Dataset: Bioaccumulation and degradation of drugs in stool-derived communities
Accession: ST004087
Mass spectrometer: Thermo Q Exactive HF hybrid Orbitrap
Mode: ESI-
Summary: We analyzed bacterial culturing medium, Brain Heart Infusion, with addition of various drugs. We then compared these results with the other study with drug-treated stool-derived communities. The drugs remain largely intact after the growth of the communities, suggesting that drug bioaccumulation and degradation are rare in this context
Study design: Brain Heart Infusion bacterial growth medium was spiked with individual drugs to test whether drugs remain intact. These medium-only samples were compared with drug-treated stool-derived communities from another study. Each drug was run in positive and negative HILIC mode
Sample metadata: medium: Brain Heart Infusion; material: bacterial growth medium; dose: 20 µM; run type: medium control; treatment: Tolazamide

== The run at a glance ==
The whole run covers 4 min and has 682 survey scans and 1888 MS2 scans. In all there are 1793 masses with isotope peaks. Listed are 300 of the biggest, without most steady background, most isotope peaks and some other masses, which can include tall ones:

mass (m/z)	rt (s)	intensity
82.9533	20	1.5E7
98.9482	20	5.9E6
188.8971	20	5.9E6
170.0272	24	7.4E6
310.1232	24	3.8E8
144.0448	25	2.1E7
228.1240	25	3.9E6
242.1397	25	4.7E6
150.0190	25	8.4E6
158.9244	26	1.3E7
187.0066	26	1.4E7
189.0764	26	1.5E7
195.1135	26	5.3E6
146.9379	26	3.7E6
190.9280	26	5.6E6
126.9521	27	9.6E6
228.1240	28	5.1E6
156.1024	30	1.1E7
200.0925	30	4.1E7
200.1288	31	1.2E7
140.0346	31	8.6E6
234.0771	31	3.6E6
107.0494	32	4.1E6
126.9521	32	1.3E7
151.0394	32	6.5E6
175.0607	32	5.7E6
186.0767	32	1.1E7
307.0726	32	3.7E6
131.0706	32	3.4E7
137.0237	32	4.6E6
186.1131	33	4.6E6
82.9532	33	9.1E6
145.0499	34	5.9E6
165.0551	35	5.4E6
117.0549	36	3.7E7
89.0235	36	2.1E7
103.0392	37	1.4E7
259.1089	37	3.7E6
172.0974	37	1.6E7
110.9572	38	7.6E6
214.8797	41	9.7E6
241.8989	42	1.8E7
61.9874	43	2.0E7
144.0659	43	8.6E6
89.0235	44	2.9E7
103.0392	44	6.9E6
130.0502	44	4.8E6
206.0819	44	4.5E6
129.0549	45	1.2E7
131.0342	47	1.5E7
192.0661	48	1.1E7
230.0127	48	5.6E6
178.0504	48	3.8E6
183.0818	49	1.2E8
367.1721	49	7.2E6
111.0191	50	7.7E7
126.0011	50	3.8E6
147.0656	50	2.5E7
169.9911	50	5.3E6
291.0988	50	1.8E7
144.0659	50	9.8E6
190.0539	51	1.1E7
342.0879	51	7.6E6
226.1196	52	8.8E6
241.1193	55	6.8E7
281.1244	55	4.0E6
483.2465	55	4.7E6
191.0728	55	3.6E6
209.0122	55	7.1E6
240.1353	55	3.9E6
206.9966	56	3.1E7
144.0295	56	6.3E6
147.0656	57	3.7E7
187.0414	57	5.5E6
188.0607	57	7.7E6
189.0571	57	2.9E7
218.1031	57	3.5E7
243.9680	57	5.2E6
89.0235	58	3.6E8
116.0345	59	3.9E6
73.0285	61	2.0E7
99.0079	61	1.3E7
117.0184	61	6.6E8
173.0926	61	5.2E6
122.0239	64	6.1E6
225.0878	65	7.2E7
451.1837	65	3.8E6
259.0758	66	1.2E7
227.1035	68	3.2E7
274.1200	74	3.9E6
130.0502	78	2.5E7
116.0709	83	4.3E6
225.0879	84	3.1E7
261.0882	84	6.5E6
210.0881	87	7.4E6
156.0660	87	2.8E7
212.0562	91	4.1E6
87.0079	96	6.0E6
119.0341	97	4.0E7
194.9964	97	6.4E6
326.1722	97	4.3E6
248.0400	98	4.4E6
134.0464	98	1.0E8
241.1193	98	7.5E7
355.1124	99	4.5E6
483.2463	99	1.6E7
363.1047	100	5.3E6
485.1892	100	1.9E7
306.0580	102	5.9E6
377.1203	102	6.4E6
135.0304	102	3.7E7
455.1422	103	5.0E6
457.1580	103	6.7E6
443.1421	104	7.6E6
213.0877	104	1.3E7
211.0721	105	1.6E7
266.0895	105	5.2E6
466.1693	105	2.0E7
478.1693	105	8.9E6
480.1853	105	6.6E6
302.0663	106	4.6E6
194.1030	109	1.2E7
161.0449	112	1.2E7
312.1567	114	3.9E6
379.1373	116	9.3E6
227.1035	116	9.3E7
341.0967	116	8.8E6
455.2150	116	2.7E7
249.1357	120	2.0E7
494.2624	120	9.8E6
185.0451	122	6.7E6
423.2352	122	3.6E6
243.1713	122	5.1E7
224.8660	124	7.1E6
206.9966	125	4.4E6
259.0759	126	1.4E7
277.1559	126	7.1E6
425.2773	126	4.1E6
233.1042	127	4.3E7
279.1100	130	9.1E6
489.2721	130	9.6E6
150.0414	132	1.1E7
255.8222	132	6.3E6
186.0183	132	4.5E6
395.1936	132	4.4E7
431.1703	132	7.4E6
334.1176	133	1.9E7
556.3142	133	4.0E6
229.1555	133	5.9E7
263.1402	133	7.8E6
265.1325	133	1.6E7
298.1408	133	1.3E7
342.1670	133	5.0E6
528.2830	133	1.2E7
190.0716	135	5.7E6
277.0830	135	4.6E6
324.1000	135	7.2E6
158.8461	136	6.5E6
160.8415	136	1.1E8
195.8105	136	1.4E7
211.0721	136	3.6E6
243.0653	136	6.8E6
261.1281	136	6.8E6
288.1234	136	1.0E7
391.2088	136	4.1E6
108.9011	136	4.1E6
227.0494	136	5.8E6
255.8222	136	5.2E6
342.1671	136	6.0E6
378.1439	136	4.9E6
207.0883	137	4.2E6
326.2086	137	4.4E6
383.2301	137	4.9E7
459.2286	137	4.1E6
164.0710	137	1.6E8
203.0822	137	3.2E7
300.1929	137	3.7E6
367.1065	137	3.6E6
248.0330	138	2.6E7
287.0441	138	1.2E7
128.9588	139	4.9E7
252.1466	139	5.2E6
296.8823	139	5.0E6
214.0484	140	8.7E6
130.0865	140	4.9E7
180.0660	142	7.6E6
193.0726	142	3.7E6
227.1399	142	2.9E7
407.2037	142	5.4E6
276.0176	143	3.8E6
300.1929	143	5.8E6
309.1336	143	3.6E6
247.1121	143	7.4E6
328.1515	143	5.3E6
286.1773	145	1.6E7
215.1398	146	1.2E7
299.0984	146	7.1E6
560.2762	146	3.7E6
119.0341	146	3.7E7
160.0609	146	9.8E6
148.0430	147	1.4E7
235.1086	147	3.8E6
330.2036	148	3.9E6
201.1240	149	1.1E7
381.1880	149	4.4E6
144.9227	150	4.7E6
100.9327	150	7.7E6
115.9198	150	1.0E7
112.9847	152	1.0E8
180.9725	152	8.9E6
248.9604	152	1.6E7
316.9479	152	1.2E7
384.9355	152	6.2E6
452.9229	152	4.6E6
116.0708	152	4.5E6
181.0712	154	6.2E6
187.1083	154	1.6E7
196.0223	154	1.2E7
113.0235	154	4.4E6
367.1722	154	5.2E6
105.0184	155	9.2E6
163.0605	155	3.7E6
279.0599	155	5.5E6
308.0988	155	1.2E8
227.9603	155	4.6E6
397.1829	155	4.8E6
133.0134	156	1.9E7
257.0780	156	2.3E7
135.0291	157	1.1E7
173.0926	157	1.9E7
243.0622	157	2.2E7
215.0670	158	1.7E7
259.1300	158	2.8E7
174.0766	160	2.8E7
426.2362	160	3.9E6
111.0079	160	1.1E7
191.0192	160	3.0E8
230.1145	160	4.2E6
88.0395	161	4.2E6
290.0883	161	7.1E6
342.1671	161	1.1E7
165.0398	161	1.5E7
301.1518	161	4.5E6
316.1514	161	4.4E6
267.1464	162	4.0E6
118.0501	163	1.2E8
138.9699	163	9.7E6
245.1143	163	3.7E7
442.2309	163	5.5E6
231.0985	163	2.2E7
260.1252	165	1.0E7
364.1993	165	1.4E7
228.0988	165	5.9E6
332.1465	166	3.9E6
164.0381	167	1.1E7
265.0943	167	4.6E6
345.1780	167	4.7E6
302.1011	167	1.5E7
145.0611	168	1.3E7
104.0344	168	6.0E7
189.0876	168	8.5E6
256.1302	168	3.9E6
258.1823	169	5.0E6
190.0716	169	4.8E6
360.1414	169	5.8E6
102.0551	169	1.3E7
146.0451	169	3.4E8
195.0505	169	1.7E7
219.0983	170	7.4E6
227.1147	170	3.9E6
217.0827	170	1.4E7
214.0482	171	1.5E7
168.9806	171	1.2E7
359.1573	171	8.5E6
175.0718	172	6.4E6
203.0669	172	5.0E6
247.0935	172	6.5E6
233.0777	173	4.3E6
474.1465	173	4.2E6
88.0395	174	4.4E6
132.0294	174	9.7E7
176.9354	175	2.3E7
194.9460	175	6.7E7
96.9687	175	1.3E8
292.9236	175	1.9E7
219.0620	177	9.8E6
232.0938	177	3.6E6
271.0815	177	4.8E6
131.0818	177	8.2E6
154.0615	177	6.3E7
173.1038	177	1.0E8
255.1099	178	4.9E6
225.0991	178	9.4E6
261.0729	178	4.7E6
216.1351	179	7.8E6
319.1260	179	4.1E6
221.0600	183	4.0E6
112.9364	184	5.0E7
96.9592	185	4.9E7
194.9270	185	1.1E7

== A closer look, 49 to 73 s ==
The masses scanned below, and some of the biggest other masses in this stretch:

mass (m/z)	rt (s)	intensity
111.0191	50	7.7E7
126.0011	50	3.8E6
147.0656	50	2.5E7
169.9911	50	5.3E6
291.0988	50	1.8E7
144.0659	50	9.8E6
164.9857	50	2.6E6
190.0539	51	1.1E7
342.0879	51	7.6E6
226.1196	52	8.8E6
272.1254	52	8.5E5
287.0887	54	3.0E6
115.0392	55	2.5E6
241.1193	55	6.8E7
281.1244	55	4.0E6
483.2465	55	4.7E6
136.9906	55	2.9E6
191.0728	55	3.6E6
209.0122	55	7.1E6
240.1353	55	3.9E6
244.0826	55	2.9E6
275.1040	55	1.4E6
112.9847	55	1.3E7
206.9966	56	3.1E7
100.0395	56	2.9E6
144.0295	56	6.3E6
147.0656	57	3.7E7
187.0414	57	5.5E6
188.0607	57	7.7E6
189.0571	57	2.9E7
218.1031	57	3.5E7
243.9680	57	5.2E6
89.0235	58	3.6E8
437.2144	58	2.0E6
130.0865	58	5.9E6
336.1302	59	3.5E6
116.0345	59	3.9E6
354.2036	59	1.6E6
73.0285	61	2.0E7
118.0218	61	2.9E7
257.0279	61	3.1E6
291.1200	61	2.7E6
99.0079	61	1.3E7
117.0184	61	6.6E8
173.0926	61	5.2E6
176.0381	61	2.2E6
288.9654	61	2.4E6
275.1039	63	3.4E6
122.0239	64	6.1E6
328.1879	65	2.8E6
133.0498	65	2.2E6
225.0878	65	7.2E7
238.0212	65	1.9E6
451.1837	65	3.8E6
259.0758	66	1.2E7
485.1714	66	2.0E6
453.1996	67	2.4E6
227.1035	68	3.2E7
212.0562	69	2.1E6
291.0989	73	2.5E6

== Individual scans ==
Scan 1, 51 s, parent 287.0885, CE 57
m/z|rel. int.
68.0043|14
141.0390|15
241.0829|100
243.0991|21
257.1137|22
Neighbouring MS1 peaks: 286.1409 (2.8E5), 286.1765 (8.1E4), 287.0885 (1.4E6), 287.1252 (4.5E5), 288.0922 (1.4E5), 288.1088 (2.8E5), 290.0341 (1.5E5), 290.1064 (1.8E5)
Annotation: Best ion formula, uncertain: C9H20O8P-.
Peaks: 241.0829 = C8H18O6P-; 243.0991 = C8H20O6P-

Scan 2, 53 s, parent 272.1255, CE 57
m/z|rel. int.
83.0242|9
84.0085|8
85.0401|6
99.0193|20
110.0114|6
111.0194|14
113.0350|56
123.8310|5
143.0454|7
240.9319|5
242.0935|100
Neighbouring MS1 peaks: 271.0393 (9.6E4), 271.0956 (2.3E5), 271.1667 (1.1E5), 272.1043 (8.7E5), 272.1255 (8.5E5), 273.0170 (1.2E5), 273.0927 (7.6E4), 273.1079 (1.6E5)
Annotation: The ion is C11H18N3O5-. Another ion of the same compound would help confirm this. Some main peaks are unassigned, so the spectrum may be mixed. The spectrum may be mixed.

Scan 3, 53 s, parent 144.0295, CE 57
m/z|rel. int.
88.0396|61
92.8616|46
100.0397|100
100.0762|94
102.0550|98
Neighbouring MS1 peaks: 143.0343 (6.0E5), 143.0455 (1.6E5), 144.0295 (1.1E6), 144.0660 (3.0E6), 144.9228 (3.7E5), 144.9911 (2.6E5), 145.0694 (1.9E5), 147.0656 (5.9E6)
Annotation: Best ion formula, uncertain: C5H6NO4-. The spectrum may be mixed.

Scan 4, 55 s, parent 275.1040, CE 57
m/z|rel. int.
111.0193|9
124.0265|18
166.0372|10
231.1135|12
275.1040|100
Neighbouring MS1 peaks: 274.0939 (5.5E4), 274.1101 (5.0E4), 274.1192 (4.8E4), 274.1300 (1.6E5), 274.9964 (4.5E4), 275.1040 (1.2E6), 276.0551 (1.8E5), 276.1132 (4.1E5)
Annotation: Best ion formula, uncertain: C14H15N2O4-.
Ranked candidates for C14H16N2O4 [M-H]-: 0.28 CC1(CCc2ccccc2)NC(=O)N(CC(=O)O)C1=O; 0.03 COc1ccc(CN=CC2=C(O)CNC2=O)cc1OC; 0.03 3-amino-1-[2-(3,4-dimethoxyphenyl)ethyl]pyrrole-2,5-dione, COc1ccc(CCN2C(=O)C=C(N)C2=O)cc1OC; 0.66 not listed
Peaks: 111.0193 = C4H3N2O2-; 231.1135 = C13H15N2O2-; 275.1040 = C14H15N2O4- (precursor)

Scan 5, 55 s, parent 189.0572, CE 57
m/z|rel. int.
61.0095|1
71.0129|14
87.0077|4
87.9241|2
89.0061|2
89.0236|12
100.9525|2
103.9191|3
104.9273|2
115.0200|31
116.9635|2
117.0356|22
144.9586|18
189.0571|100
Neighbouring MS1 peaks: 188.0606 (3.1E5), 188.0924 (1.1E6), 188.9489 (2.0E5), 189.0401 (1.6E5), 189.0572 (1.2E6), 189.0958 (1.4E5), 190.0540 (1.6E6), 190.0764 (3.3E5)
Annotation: No annotation.

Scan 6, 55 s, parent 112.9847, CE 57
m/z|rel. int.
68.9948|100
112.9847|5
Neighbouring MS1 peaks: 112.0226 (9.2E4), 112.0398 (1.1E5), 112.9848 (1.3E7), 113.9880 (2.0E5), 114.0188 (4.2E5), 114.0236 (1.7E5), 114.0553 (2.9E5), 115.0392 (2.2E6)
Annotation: [M-H]- of C2HF3O2, probably Trifluoroacetic acid, O=C(O)C(F)(F)F. This scan alone may not settle the call.
Ranked candidates for C2HF3O2 [M-H]-: 0.77 Trifluoroacetic acid, O=C(O)C(F)(F)F; 0.23 not listed
Peaks: 68.9948 = CF3-; 112.9847 = C2F3O2- (precursor)

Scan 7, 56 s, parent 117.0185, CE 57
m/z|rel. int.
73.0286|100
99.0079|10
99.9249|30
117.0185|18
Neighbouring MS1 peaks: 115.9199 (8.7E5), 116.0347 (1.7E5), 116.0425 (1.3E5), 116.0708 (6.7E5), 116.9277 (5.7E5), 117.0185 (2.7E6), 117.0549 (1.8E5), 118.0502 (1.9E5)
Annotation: [M-H]- of C4H6O4, probably Succinic acid, O=C(O)CCC(=O)O.
Ranked candidates for C4H6O4 [M-H]-: 0.75 Succinic acid, O=C(O)CCC(=O)O; 0.25 not listed
Peaks: 73.0286 = C3H5O2-; 99.0079 = C4H3O3-; 117.0185 = C4H5O4- (precursor)

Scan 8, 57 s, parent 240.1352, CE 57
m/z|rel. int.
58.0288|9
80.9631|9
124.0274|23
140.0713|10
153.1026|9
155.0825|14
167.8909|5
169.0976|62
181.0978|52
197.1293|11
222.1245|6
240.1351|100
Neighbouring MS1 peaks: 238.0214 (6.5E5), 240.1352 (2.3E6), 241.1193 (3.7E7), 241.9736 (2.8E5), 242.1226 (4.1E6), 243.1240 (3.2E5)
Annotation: Tentatively CC(C)CC1NC(=O)C(CCC(N)=O)NC1=O or a related isomer (C11H19N3O3, [M-H]-). Likely class: Carboxylic acids and derivatives.
Peaks: 58.0288 = C2H4NO-; 140.0713 = C7H10NO2-; 153.1026 = C8H13N2O-; 155.0825 = C7H11N2O2-; 169.0976 = C8H13N2O2-; 181.0978 = C9H13N2O2-; 197.1293 = C10H17N2O2-; 222.1245 = C11H16N3O2-; 240.1351 = C11H18N3O3- (precursor)

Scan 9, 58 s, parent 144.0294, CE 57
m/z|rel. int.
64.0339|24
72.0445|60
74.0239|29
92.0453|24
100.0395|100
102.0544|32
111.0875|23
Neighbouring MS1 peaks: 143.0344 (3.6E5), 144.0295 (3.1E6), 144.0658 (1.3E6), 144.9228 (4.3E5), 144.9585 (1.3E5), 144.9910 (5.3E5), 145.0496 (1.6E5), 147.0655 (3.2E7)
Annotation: The ion is C5H6NO4-.
Peaks: 72.0445 = C3H6NO-; 74.0239 = C2H4NO2-; 100.0395 = C4H6NO2-

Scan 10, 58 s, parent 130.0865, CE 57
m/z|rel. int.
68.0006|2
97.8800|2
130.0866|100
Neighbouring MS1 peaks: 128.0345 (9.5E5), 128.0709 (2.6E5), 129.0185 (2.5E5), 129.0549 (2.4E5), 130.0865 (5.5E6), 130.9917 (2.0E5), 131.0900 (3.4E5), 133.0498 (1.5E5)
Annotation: Best ion formula, uncertain: C6H12NO2-. May be an in-source fragment.

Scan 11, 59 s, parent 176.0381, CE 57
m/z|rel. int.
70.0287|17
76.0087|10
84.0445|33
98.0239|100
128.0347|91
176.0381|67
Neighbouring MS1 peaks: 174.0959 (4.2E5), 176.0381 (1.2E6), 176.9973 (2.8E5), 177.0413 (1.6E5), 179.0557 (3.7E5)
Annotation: [M-H]- of C6H11NO3S, probably N-formyl-l-methionine, CSCCC(NC=O)C(=O)O.
Ranked candidates for C6H11NO3S [M-H]-: 0.74 N-formyl-l-methionine, CSCCC(NC=O)C(=O)O; 0.26 not listed
Peaks: 70.0287 = C3H4NO-; 84.0445 = C4H6NO-; 98.0239 = C4H4NO2-; 128.0347 = C5H6NO3-; 176.0381 = C6H10NO3S- (precursor)

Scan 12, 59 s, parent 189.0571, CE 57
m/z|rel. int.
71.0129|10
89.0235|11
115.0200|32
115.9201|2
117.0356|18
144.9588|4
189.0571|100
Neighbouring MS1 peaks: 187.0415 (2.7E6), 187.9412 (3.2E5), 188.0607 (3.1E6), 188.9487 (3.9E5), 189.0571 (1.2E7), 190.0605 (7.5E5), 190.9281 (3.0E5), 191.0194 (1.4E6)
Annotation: Ranked ion formulas (unconfirmed): C8H13O3S- 0.76. If right, neutral C8H14O3S, [M-H]-. If C8H13O3S-: assigned ions: 117.0356 C5H9OS-, 115.0200 C5H7OS-, 89.0235 C3H5O3-, 71.0129 C3H3O2-.

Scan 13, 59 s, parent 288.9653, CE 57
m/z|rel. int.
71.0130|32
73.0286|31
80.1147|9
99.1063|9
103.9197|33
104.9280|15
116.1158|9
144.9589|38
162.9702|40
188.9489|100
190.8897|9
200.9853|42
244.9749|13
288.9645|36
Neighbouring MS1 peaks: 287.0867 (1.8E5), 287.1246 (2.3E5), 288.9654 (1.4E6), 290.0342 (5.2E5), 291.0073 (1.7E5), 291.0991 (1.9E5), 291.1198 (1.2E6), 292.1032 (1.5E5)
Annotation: Likely inorganic or metal-containing ion.

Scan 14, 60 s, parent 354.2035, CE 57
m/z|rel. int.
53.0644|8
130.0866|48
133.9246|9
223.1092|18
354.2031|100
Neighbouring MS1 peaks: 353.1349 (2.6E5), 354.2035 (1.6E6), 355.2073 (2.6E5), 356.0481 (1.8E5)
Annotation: Best ion formula, uncertain: C17H28N3O5-. This scan alone may not settle the call.
Peaks: 130.0866 = C6H12NO2-; 354.2031 = C17H28N3O5- (precursor)

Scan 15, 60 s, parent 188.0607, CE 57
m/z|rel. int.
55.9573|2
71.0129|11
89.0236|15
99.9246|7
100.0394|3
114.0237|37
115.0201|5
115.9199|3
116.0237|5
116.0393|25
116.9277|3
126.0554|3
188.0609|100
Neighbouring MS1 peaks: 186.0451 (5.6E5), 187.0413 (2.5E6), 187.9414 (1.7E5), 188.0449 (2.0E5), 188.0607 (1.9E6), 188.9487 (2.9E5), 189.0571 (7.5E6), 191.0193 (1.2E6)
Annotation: Unknown.

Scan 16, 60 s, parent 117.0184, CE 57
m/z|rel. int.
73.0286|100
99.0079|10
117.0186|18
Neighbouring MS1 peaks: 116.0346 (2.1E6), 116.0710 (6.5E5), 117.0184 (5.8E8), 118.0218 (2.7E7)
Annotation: [M-H]- of C4H6O4, probably Succinic acid, O=C(O)CCC(=O)O.
Ranked candidates for C4H6O4 [M-H]-: 0.72 Succinic acid, O=C(O)CCC(=O)O; 0.28 not listed
Peaks: 73.0286 = C3H5O2-; 99.0079 = C4H3O3-; 117.0186 = C4H5O4- (precursor)

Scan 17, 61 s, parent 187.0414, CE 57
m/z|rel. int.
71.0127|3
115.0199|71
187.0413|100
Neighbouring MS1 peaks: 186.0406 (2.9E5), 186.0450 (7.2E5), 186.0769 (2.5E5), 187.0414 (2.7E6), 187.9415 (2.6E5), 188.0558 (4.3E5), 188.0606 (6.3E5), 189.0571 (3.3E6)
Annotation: Ranked ion formulas (unconfirmed): C8H11O3S- 0.22.

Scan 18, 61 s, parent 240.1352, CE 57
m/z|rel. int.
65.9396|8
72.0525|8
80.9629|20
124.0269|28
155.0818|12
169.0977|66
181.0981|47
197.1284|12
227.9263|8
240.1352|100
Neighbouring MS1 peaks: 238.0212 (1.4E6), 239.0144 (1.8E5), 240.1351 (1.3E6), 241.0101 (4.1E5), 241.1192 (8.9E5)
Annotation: Tentatively CC(C)CC1NC(=O)C(CCC(N)=O)NC1=O or a related isomer (C11H19N3O3, [M-H]-). Likely class: Carboxylic acids and derivatives.
Peaks: 155.0818 = C7H11N2O2-; 169.0977 = C8H13N2O2-; 181.0981 = C9H13N2O2-; 197.1284 = C10H17N2O2-; 240.1352 = C11H18N3O3- (precursor)

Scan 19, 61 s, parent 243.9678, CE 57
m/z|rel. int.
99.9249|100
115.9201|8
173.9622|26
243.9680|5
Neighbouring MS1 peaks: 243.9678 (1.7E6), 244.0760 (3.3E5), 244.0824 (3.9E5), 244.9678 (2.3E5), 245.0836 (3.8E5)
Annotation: Likely inorganic or metal-containing ion.

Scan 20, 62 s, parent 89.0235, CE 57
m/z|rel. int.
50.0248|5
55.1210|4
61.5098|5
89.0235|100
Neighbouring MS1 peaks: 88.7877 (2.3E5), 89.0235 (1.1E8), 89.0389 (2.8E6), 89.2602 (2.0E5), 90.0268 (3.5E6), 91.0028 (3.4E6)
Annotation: The ion is C3H5O3-. This scan alone may not settle the call.

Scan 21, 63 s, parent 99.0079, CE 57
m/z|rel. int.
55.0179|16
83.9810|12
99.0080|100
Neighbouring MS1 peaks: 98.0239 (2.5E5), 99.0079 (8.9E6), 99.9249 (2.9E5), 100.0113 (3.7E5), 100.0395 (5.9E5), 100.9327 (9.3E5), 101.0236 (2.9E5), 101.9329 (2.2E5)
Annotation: Elutes with scan 7, whose fragments include this mass, so it may be a piece broken off in the ion source. Going by this scan only: Likely formula C4H4O3 ([M-H]-, ion C4H3O3-). This scan alone may not settle the call.
Ranked candidates for C4H4O3 [M-H]-: 0.13 Succinic anhydride, O=C1CCC(=O)O1; 0.87 not listed
Peaks: 55.0179 = C3H3O-; 99.0080 = C4H3O3- (precursor)

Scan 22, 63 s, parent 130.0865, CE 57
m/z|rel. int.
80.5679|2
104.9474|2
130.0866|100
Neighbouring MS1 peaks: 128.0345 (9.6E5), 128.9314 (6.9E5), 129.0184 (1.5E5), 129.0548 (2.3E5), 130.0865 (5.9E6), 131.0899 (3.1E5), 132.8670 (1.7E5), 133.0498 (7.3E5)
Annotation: Best ion formula, uncertain: C6H12NO2-. This scan alone may not settle the call.

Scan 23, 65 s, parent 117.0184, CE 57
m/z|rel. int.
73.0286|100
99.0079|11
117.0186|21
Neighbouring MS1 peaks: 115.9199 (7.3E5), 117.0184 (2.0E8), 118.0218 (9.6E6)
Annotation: [M-H]- of C4H6O4, probably Succinic acid, O=C(O)CCC(=O)O.
Ranked candidates for C4H6O4 [M-H]-: 0.72 Succinic acid, O=C(O)CCC(=O)O; 0.28 not listed
Peaks: 73.0286 = C3H5O2-; 99.0079 = C4H3O3-; 117.0186 = C4H5O4- (precursor)

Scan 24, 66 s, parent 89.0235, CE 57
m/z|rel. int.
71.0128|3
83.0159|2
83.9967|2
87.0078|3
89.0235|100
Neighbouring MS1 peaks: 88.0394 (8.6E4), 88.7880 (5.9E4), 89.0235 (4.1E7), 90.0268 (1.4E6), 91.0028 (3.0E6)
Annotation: Best ion formula, uncertain: C3H5O3-.

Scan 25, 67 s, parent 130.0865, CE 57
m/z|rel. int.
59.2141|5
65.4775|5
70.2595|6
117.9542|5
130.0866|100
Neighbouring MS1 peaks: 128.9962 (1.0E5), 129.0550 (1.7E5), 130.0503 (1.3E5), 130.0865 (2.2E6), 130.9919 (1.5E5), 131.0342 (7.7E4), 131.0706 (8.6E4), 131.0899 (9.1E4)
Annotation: Best ion formula, uncertain: C6H12NO2-. This scan alone may not settle the call.

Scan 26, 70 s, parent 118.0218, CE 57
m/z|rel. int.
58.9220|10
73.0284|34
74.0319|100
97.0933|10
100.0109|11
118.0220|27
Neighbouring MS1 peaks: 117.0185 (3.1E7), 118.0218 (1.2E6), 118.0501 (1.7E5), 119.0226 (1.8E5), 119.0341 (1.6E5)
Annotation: The ion is C4H5O4-. The selected precursor is its M+1 isotope peak.

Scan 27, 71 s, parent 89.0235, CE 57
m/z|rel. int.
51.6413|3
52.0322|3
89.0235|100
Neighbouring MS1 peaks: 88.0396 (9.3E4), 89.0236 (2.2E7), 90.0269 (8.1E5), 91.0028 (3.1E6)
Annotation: The ion is C3H5O3-. This scan alone may not settle the call.

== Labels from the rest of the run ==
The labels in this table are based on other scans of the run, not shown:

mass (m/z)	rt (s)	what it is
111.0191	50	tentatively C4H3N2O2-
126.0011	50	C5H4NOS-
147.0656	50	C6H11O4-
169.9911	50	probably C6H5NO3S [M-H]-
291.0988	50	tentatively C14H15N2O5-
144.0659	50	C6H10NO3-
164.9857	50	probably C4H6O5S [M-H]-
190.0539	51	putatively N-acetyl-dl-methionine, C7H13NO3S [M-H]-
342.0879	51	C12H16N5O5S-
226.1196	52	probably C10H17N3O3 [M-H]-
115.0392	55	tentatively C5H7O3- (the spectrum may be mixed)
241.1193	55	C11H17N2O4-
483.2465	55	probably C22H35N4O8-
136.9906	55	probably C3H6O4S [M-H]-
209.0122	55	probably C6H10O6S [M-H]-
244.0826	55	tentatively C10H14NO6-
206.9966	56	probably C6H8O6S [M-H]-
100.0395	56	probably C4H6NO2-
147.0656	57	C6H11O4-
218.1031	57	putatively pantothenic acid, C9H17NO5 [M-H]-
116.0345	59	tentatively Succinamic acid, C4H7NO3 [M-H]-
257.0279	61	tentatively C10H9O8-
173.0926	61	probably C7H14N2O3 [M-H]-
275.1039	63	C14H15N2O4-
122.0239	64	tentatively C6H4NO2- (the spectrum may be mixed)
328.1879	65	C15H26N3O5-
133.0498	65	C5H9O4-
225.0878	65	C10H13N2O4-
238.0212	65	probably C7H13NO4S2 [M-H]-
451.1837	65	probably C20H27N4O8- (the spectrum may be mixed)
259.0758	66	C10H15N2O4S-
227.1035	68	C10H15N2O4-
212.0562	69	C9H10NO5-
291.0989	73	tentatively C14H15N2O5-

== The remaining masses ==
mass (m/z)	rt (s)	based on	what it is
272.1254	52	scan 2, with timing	probably [M+HCOO]- of the molecule that gives 226.1196 (C10H17N3O3)
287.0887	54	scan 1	tentatively C9H20O8P-
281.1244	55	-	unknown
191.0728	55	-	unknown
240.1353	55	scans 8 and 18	tentatively CC(C)CC1NC(=O)C(CCC(N)=O)NC1=O or an isomer, C11H19N3O3 [M-H]-
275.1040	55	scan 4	tentatively C14H15N2O4-
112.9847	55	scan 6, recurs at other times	likely Trifluoroacetic acid, C2HF3O2 [M-H]-, usually a lab contaminant (perhaps background, or a peak's tail)
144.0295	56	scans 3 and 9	tentatively C5H6NO4- (the spectrum may be mixed)
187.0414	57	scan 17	unknown
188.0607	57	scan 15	unknown
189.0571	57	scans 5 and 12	unknown
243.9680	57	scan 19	probably an inorganic or metal-containing ion
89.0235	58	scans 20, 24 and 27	probably C3H5O3-
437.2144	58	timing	probably [2M-H]- of the molecule that gives 218.1031 (putatively pantothenic acid)
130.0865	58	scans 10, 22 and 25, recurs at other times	tentatively C6H12NO2- (perhaps background, or a peak's tail)
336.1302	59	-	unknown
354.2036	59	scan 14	tentatively C17H28N3O5-
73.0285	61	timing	probably an in-source fragment of the molecule that gives 117.0184 (likely Succinic acid)
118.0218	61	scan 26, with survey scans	probably an isotope peak of 117.0184
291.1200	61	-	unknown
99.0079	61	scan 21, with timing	C4H3O3-, probably an in-source fragment of the molecule that gives 117.0184 (likely Succinic acid)
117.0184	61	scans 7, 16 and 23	likely Succinic acid, C4H6O4 [M-H]-
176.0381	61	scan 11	likely N-formyl-l-methionine, C6H11NO3S [M-H]-
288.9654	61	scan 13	probably an inorganic or metal-containing ion
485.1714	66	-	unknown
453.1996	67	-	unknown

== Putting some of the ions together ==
- At 52 s, 2 masses probably come from one molecule, C10H17N3O3: 226.1196 [M-H]- and 272.1254 [M+HCOO]-.
- At 57 s, 2 masses probably come from one molecule, putatively pantothenic acid (C9H17NO5): 218.1031 [M-H]- and 437.2144 [2M-H]-.
- At 61 s, 3 masses probably come from one molecule, likely Succinic acid (C4H6O4): 117.0184 [M-H]-, 73.0285 fragment and 99.0079 fragment.